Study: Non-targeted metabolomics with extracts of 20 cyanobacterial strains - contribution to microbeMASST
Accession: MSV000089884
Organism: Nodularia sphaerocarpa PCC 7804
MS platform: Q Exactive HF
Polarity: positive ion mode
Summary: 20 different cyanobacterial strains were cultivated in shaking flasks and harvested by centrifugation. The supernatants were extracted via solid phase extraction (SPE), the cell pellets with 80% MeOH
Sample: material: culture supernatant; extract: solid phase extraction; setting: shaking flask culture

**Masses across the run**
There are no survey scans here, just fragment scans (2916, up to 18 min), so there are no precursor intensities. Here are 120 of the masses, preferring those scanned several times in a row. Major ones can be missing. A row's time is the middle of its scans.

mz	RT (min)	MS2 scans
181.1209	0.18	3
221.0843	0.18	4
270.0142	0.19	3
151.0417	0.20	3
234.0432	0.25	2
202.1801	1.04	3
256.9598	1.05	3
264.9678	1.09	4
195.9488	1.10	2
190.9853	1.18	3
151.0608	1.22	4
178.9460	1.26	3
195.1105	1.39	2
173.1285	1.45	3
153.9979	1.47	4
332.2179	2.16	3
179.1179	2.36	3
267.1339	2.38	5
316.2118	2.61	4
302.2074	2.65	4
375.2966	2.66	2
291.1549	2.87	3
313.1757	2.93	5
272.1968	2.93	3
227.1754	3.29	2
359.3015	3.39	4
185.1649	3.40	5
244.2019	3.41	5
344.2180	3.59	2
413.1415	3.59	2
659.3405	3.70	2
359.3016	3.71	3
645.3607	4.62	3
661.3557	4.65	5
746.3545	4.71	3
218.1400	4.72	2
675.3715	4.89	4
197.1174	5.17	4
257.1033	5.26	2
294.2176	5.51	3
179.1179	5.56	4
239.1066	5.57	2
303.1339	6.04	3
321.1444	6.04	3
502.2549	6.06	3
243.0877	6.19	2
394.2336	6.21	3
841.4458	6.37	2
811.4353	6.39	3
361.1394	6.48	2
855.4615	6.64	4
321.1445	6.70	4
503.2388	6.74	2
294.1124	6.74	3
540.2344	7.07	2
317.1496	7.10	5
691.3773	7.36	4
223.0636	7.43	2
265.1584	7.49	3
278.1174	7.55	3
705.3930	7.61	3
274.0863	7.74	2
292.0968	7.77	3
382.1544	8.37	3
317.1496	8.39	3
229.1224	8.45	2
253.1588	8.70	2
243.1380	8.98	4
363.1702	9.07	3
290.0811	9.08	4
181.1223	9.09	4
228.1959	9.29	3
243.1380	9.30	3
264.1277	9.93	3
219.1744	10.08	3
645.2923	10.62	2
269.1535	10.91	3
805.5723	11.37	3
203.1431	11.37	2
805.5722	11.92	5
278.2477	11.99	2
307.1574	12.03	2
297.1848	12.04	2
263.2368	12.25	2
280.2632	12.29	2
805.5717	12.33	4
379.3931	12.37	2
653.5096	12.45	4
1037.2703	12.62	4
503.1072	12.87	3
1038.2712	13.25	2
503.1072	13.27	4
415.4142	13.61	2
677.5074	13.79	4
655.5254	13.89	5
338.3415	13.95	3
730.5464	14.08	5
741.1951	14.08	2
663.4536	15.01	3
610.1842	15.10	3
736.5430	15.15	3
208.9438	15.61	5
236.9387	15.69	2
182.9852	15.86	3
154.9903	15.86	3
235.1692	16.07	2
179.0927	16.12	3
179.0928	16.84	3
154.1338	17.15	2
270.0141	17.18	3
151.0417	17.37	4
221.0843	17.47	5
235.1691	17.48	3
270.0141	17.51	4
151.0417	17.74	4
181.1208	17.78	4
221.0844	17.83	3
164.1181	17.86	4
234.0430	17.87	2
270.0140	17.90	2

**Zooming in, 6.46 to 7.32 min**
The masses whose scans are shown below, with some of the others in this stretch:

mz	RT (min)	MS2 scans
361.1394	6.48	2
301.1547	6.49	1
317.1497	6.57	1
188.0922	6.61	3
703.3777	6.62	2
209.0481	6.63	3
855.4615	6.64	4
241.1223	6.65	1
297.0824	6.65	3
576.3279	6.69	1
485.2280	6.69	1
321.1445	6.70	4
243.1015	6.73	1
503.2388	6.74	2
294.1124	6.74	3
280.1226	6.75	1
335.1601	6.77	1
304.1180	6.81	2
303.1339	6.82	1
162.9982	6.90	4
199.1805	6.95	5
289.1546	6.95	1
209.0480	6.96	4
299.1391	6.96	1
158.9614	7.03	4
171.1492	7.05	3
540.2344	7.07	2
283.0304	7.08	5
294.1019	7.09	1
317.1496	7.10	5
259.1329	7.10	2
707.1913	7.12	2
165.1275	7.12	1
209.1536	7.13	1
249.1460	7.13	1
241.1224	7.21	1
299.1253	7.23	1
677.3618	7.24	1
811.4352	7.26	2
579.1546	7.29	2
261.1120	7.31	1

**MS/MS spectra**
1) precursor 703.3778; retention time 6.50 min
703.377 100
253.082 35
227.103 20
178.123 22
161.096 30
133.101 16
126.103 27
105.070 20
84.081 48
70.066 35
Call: By mass alone: 161.096 C11H13O+, 133.101 C10H13+, 126.103 C6H12N3+, 105.070 C8H9+, 84.081 C5H10N+, 70.066 C4H8N+. Often a marker: 84.081 (lysine or pipecolate immonium), 70.066 (proline immonium); isomers are possible.

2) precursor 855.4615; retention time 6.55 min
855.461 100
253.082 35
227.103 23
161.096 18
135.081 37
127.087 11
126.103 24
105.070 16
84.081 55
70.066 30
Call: By mass alone: 161.096 C11H13O+, 135.081 C9H11O+, 127.087 C6H11N2O+, 126.103 C6H12N3+, 105.070 C8H9+, 84.081 C5H10N+, 70.066 C4H8N+. Often a marker: 84.081 (lysine or pipecolate immonium), 70.066 (proline immonium); isomers are possible.

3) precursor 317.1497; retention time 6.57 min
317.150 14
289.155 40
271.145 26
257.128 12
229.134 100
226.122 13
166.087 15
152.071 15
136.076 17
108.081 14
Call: Likely formula C17H20N2O4 ([M+H]+, ion C17H21N2O4+).
Annotated peaks:
  317.150 C17H21N2O4+ precursor
  289.155 C16H21N2O3+ (loss of CO)
  271.145 C16H19N2O2+ (loss of CH2O2)
  229.134 C14H17N2O+ (loss of C3H4O3)
  166.087 C9H12NO2+
  152.071 C8H10NO2+
  136.076 C8H10NO+
  108.081 C7H10N+

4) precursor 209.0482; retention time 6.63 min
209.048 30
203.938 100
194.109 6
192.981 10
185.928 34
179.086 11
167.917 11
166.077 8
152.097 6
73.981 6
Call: Likely inorganic or metal-containing ion. This scan alone may not settle the call.

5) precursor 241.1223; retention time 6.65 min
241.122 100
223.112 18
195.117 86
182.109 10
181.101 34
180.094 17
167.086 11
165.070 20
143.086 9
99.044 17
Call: The ion is C16H17O2+.
Annotated peaks:
  241.122 C16H17O2+ precursor
  223.112 C16H15O+ (loss of H2O)
  195.117 C15H15+ (loss of CH2O2)
  182.109 C14H14+•
  181.101 C14H13+ (loss of C2H4O2)
  180.094 C14H12+•
  167.086 C13H11+ (loss of C3H6O2)
  165.070 C13H9+ (loss of C3H8O2)
  143.086 C11H11+ (loss of C5H6O2)
  99.044 C5H7O2+

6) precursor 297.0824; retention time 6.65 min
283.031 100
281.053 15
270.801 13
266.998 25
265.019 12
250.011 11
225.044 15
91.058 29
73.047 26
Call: Likely iron adduct ion: FeC10H25O4S+.

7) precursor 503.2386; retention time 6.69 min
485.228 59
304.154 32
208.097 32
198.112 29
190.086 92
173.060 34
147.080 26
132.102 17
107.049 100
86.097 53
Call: Likely formula C26H34N2O8 ([M+H]+, ion C26H35N2O8+).
Annotated peaks:
  485.228 C26H33N2O7+ (loss of H2O)
  304.154 C17H22NO4+
  208.097 C11H14NO3+
  198.112 C10H16NO3+
  190.086 C11H12NO2+
  173.060 C11H9O2+
  147.080 C10H11O+
  132.102 C6H14NO2+
  107.049 C7H7O+
  86.097 C5H12N+

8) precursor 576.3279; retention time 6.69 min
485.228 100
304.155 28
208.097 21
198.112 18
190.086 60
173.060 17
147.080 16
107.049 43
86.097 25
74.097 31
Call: By mass alone: 147.080 C10H11O+, 107.049 C7H7O+, 86.097 C5H12N+, 74.097 C4H12N+. Often a marker: 86.097 (leucine or isoleucine immonium); isomers are possible.

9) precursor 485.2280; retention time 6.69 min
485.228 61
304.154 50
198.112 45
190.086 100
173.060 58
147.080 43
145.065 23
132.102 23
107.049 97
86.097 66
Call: Elutes with scan 7, and the two masses fit one molecule, C26H34N2O8, as [M+H]+ there and [M+H-H2O]+ here. The ion is then C26H33N2O7+.
Annotated peaks:
  485.228 C26H33N2O7+ precursor
  304.154 C17H22NO4+
  198.112 C10H16NO3+
  190.086 C11H12NO2+
  173.060 C11H9O2+
  147.080 C10H11O+
  145.065 C10H9O+
  132.102 C6H14NO2+
  107.049 C7H7O+
  86.097 C5H12N+

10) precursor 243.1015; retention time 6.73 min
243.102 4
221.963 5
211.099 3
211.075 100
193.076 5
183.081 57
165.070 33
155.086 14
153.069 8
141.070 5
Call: The ion is C15H15O3+.
Annotated peaks:
  243.102 C15H15O3+ precursor
  211.075 C14H11O2+ (loss of CH4O)
  183.081 C13H11O+ (loss of C2H4O2)
  165.070 C13H9+ (loss of C2H6O3)
  155.086 C12H11+ (loss of C3H4O3)
  153.069 C12H9+ (loss of C3H6O3)
  141.070 C11H9+

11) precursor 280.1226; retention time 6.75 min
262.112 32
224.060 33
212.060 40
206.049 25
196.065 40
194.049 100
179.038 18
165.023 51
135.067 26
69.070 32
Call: Tentative composition C12H18N5OS+.
Chance of each structure for C12H17N5OS [M+H]+:
  CSc1nc(N(C)CC=C(C)CO)c2[nH]cnc2n1 (in silico) 0.17
  other 0.83
Annotated peaks:
  262.112 C12H16N5S+ (loss of H2O)
  224.060 C8H10N5OS+ (loss of C4H8)
  212.060 C7H10N5OS+ (loss of C5H8)
  206.049 C8H8N5S+ (loss of C4H10O)
  196.065 C7H10N5S+ (loss of C5H8O)
  194.049 C7H8N5S+ (loss of C5H10O)
  179.038 C7H7N4S+
  165.023 C6H5N4S+
  135.067 C6H7N4+
  69.070 C5H9+

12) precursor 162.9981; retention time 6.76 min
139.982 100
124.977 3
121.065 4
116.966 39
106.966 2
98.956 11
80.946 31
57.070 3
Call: Likely inorganic or metal-containing ion.

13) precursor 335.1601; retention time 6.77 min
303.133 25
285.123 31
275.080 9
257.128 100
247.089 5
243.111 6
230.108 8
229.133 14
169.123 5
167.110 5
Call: Likely formula C17H22N2O5 ([M+H]+, ion C17H23N2O5+).
Annotated peaks:
  257.128 C15H17N2O2+ (loss of C2H6O3)
  229.133 C14H17N2O+
  169.123 C10H17O2+

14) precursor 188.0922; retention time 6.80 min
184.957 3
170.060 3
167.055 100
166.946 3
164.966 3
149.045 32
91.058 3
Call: Likely siloxane background ion.

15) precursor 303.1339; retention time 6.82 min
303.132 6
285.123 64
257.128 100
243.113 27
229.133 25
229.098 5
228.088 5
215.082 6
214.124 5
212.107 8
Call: Likely formula C16H18N2O4 ([M+H]+, ion C16H19N2O4+).
Chance of each structure for C16H18N2O4 [M+H]+:
  C=CC1=C(C)C(=CC2=C(C)C(CCC(=O)O)C(=O)N2)NC1=O 0.22
  C=CC1=C(C)C(=O)NC1=CC1=C(C)C(CCC(=O)O)C(=O)N1 0.22
  other 0.56
Annotated peaks:
  303.132 C16H19N2O4+ precursor
  257.128 C15H17N2O2+ (loss of CH2O2)
  243.113 C14H15N2O2+ (loss of C2H4O2)
  229.133 C14H17N2O+ (loss of C2H2O3)
  229.098 C13H13N2O2+ (loss of C3H6O2)
  215.082 C12H11N2O2+ (loss of C4H8O2)
  214.124 C14H16NO+ (loss of C2H3NO3)
  212.107 C14H14NO+ (loss of C2H5NO3)

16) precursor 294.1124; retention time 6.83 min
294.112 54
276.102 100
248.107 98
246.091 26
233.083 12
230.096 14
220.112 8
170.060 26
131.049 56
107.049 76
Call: Likely formula C18H15NO3 ([M+H]+, ion C18H16NO3+).
Annotated peaks:
  294.112 C18H16NO3+ precursor
  276.102 C18H14NO2+ (loss of H2O)
  248.107 C17H14NO+ (loss of CH2O2)
  246.091 C17H12NO+ (loss of CH4O2)
  233.083 C16H11NO+•
  230.096 C17H12N+ (loss of CH2O2 + H2O)
  220.112 C16H14N+ (loss of C2H2O3)
  170.060 C11H8NO+
  131.049 C9H7O+
  107.049 C7H7O+

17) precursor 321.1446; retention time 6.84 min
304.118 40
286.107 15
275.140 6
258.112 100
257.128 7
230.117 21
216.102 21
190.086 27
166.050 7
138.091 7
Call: The ion is C16H21N2O5+.
Annotated peaks:
  304.118 C16H18NO5+ (loss of NH3)
  286.107 C16H16NO4+ (loss of H2O + NH3)
  275.140 C15H19N2O3+ (loss of CH2O2)
  258.112 C15H16NO3+ (loss of CH5NO2)
  230.117 C14H16NO2+ (loss of C2H5NO3)
  216.102 C13H14NO2+
  190.086 C11H12NO2+
  166.050 C8H8NO3+
  138.091 C8H12NO+

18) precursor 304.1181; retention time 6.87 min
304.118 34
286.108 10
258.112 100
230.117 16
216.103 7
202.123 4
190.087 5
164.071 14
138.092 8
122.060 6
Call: Likely formula C16H17NO5 ([M+H]+, ion C16H18NO5+).

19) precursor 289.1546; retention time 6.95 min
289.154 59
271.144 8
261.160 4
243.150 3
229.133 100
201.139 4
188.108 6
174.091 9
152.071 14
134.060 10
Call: The ion is C16H21N2O3+.
Annotated peaks:
  289.154 C16H21N2O3+ precursor
  271.144 C16H19N2O2+ (loss of H2O)
  261.160 C15H21N2O2+ (loss of CO)
  229.133 C14H17N2O+ (loss of C2H4O2)
  188.108 C12H14NO+
  174.091 C11H12NO+
  152.071 C8H10NO2+
  134.060 C8H8NO+

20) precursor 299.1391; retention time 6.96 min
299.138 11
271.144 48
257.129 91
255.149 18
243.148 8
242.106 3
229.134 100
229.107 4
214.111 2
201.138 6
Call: The ion is C17H19N2O3+.
Annotated peaks:
  299.138 C17H19N2O3+ precursor
  271.144 C16H19N2O2+ (loss of CO)
  257.129 C15H17N2O2+ (loss of C2H2O)
  255.149 C16H19N2O+ (loss of CO2)
  229.134 C14H17N2O+ (loss of C3H2O2)
  201.138 C13H17N2+ (loss of C4H2O3)

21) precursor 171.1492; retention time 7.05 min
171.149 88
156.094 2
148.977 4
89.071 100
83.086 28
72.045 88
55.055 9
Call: Likely formula C9H18N2O ([M+H]+, ion C9H19N2O+).
Chance of each structure for C9H18N2O [M+H]+:
  3-Cyclohexyl-1,1-dimethylurea, CN(C)C(=O)NC1CCCCC1 0.28
  other 0.72
Annotated peaks:
  171.149 C9H19N2O+ precursor
  89.071 C3H9N2O+ (loss of C6H10)
  83.086 C6H11+ (loss of C3H8N2O)
  72.045 C3H6NO+ (loss of C6H13N)
  55.055 C4H7+

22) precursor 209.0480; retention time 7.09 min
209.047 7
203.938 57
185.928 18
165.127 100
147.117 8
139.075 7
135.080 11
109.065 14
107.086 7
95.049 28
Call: Likely inorganic or metal-containing ion. This scan alone may not settle the call.

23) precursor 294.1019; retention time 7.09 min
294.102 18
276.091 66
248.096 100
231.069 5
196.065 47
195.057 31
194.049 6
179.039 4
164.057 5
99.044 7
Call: Likely formula C12H15N5O2S ([M+H]+, ion C12H16N5O2S+).
Chance of each structure for C12H15N5O2S [M+H]+:
  CSc1nc(NCC=C(C)C(=O)O)c2ncn(C)c2n1 (in silico) 0.15
  other 0.85
Annotated peaks:
  294.102 C12H16N5O2S+ precursor
  276.091 C12H14N5OS+ (loss of H2O)
  248.096 C11H14N5S+ (loss of CH2O2)
  196.065 C7H10N5S+ (loss of C5H6O2)
  195.057 C7H9N5S+•
  194.049 C7H8N5S+
  164.057 C6H6N5O+
  99.044 C5H7O2+

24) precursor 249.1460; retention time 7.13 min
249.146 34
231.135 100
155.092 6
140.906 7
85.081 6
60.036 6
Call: Tentative composition C13H22NaO3+.
Annotated peaks:
  249.146 C13H22NaO3+ precursor
  231.135 C13H20NaO2+ (loss of H2O)

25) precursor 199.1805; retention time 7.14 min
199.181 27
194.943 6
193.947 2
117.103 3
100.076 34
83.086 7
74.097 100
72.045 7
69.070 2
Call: Likely formula C11H22N2O ([M+H]+, ion C11H23N2O+).
Chance of each structure for C11H22N2O [M+H]+:
  3-cyclohexyl-1,1-diethylurea, CCN(CC)C(=O)NC1CCCCC1 0.20
  other 0.80
Annotated peaks:
  199.181 C11H23N2O+ precursor
  100.076 C5H10NO+ (loss of C6H13N)
  83.086 C6H11+
  74.097 C4H12N+
  72.045 C3H6NO+

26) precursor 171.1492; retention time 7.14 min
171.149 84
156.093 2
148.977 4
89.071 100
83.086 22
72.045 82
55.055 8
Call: Likely formula C9H18N2O ([M+H]+, ion C9H19N2O+).
Chance of each structure for C9H18N2O [M+H]+:
  3-Cyclohexyl-1,1-dimethylurea, CN(C)C(=O)NC1CCCCC1 0.28
  other 0.72
Annotated peaks:
  171.149 C9H19N2O+ precursor
  89.071 C3H9N2O+ (loss of C6H10)
  83.086 C6H11+ (loss of C3H8N2O)
  72.045 C3H6NO+ (loss of C6H13N)
  55.055 C4H7+

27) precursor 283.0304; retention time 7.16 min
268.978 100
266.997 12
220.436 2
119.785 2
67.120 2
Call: Likely inorganic or metal-containing ion.

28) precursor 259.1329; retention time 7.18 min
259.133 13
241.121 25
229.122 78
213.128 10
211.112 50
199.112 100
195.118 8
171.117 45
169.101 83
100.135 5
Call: The ion is C16H19O3+.
Annotated peaks:
  259.133 C16H19O3+ precursor
  229.122 C15H17O2+ (loss of CH2O)
  213.128 C15H17O+ (loss of CH2O2)
  211.112 C15H15O+ (loss of CH4O2)
  199.112 C14H15O+ (loss of C2H4O2)
  195.118 C15H15+ (loss of CH2O2 + H2O)
  171.117 C13H15+ (loss of C3H4O3)
  169.101 C13H13+ (loss of C3H6O3)

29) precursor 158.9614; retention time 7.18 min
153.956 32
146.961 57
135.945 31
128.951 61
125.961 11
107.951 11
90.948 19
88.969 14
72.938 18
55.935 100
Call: Likely salt cluster ion.

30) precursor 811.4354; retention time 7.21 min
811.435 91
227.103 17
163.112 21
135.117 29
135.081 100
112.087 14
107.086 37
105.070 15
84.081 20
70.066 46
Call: By mass alone: 163.112 C11H15O+, 135.117 C10H15+, 135.081 C9H11O+, 112.087 C5H10N3+, 107.086 C8H11+, 105.070 C8H9+, 84.081 C5H10N+, 70.066 C4H8N+. Often a marker: 84.081 (lysine or pipecolate immonium), 70.066 (proline immonium); isomers are possible.

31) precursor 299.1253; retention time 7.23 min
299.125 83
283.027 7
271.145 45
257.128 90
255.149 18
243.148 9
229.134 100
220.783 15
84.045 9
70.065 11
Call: By mass alone: 84.045 C4H6NO+, 70.065 C4H8N+.

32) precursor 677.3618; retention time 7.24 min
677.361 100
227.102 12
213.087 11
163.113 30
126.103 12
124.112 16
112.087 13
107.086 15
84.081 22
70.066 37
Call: By mass alone: 163.113 C11H15O+, 126.103 C6H12N3+, 124.112 C8H14N+, 112.087 C5H10N3+, 107.086 C8H11+, 84.081 C5H10N+, 70.066 C4H8N+. Often a marker: 84.081 (lysine or pipecolate immonium), 70.066 (proline immonium); isomers are possible.

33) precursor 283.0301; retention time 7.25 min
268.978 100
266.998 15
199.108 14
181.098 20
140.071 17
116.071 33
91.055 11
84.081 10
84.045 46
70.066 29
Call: By mass alone: 70.066 C4H8N+. Often a marker: 70.066 (proline immonium); isomers are possible.

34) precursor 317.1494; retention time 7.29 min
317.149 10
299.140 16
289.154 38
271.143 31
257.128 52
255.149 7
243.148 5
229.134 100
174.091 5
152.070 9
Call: Likely formula C17H20N2O4 ([M+H]+, ion C17H21N2O4+).
Chance of each structure for C17H20N2O4 [M+H]+:
  CCC1=C(C)C(=O)NC1=Cc1[nH]c(C=O)c(CCC(=O)O)c1C (in silico) 0.11
  CCC1=C(C)C(=Cc2[nH]c(C=O)c(CCC(=O)O)c2C)NC1=O (in silico) 0.05
  other 0.84
Annotated peaks:
  317.149 C17H21N2O4+ precursor
  299.140 C17H19N2O3+ (loss of H2O)
  289.154 C16H21N2O3+ (loss of CO)
  257.128 C15H17N2O2+ (loss of C2H4O2)
  229.134 C14H17N2O+ (loss of C3H4O3)
  152.070 C8H10NO2+

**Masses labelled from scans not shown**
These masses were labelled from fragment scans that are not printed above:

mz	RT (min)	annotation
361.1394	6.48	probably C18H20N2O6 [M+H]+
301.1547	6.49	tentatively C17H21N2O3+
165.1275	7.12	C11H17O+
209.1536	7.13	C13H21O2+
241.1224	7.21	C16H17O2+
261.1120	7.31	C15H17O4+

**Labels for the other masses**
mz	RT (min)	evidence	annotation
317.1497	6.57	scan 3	probably C17H20N2O4 [M+H]+
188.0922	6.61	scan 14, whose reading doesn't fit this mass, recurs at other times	not assigned (perhaps background, or a peak's tail)
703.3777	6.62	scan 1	not assigned
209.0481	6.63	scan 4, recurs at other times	probably an inorganic or metal-containing ion (perhaps background, or a peak's tail)
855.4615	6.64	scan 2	not assigned
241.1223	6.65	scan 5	C16H17O2+
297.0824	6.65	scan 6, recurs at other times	probably an iron adduct ion (perhaps background, or a peak's tail)
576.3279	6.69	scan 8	not assigned
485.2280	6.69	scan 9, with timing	probably [M+H-H2O]+ of the molecule that gives 503.2388 (C26H34N2O8)
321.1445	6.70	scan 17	C16H21N2O5+
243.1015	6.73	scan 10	C15H15O3+
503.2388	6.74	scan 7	probably C26H34N2O8 [M+H]+
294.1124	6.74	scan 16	probably C18H15NO3 [M+H]+
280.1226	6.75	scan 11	tentatively C12H18N5OS+
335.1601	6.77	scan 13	probably C17H22N2O5 [M+H]+
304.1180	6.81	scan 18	probably C16H17NO5 [M+H]+
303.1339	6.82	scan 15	probably C16H18N2O4 [M+H]+
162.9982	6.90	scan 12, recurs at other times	probably an inorganic or metal-containing ion (perhaps background, or a peak's tail)
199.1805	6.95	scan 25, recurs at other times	probably C11H22N2O [M+H]+ (perhaps background, or a peak's tail)
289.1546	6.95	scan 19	C16H21N2O3+
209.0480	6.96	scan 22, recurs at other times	probably an inorganic or metal-containing ion (perhaps background, or a peak's tail)
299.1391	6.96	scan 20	C17H19N2O3+
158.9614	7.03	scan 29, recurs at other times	probably a salt cluster ion (perhaps background, or a peak's tail)
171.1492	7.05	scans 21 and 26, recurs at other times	probably C9H18N2O [M+H]+ (perhaps background, or a peak's tail)
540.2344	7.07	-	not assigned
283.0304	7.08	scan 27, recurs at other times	probably an inorganic or metal-containing ion (perhaps background, or a peak's tail)
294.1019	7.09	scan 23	probably C12H15N5O2S [M+H]+
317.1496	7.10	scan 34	probably C17H20N2O4 [M+H]+
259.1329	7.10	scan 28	C16H19O3+
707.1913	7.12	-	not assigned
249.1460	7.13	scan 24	tentatively C13H22NaO3+
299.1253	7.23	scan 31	not assigned
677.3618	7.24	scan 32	not assigned
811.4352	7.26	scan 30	not assigned
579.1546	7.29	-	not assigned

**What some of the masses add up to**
- At 6.74 min, 2 masses probably come from one molecule, C26H34N2O8: 503.2388 [M+H]+ and 485.2280 [M+H-H2O]+.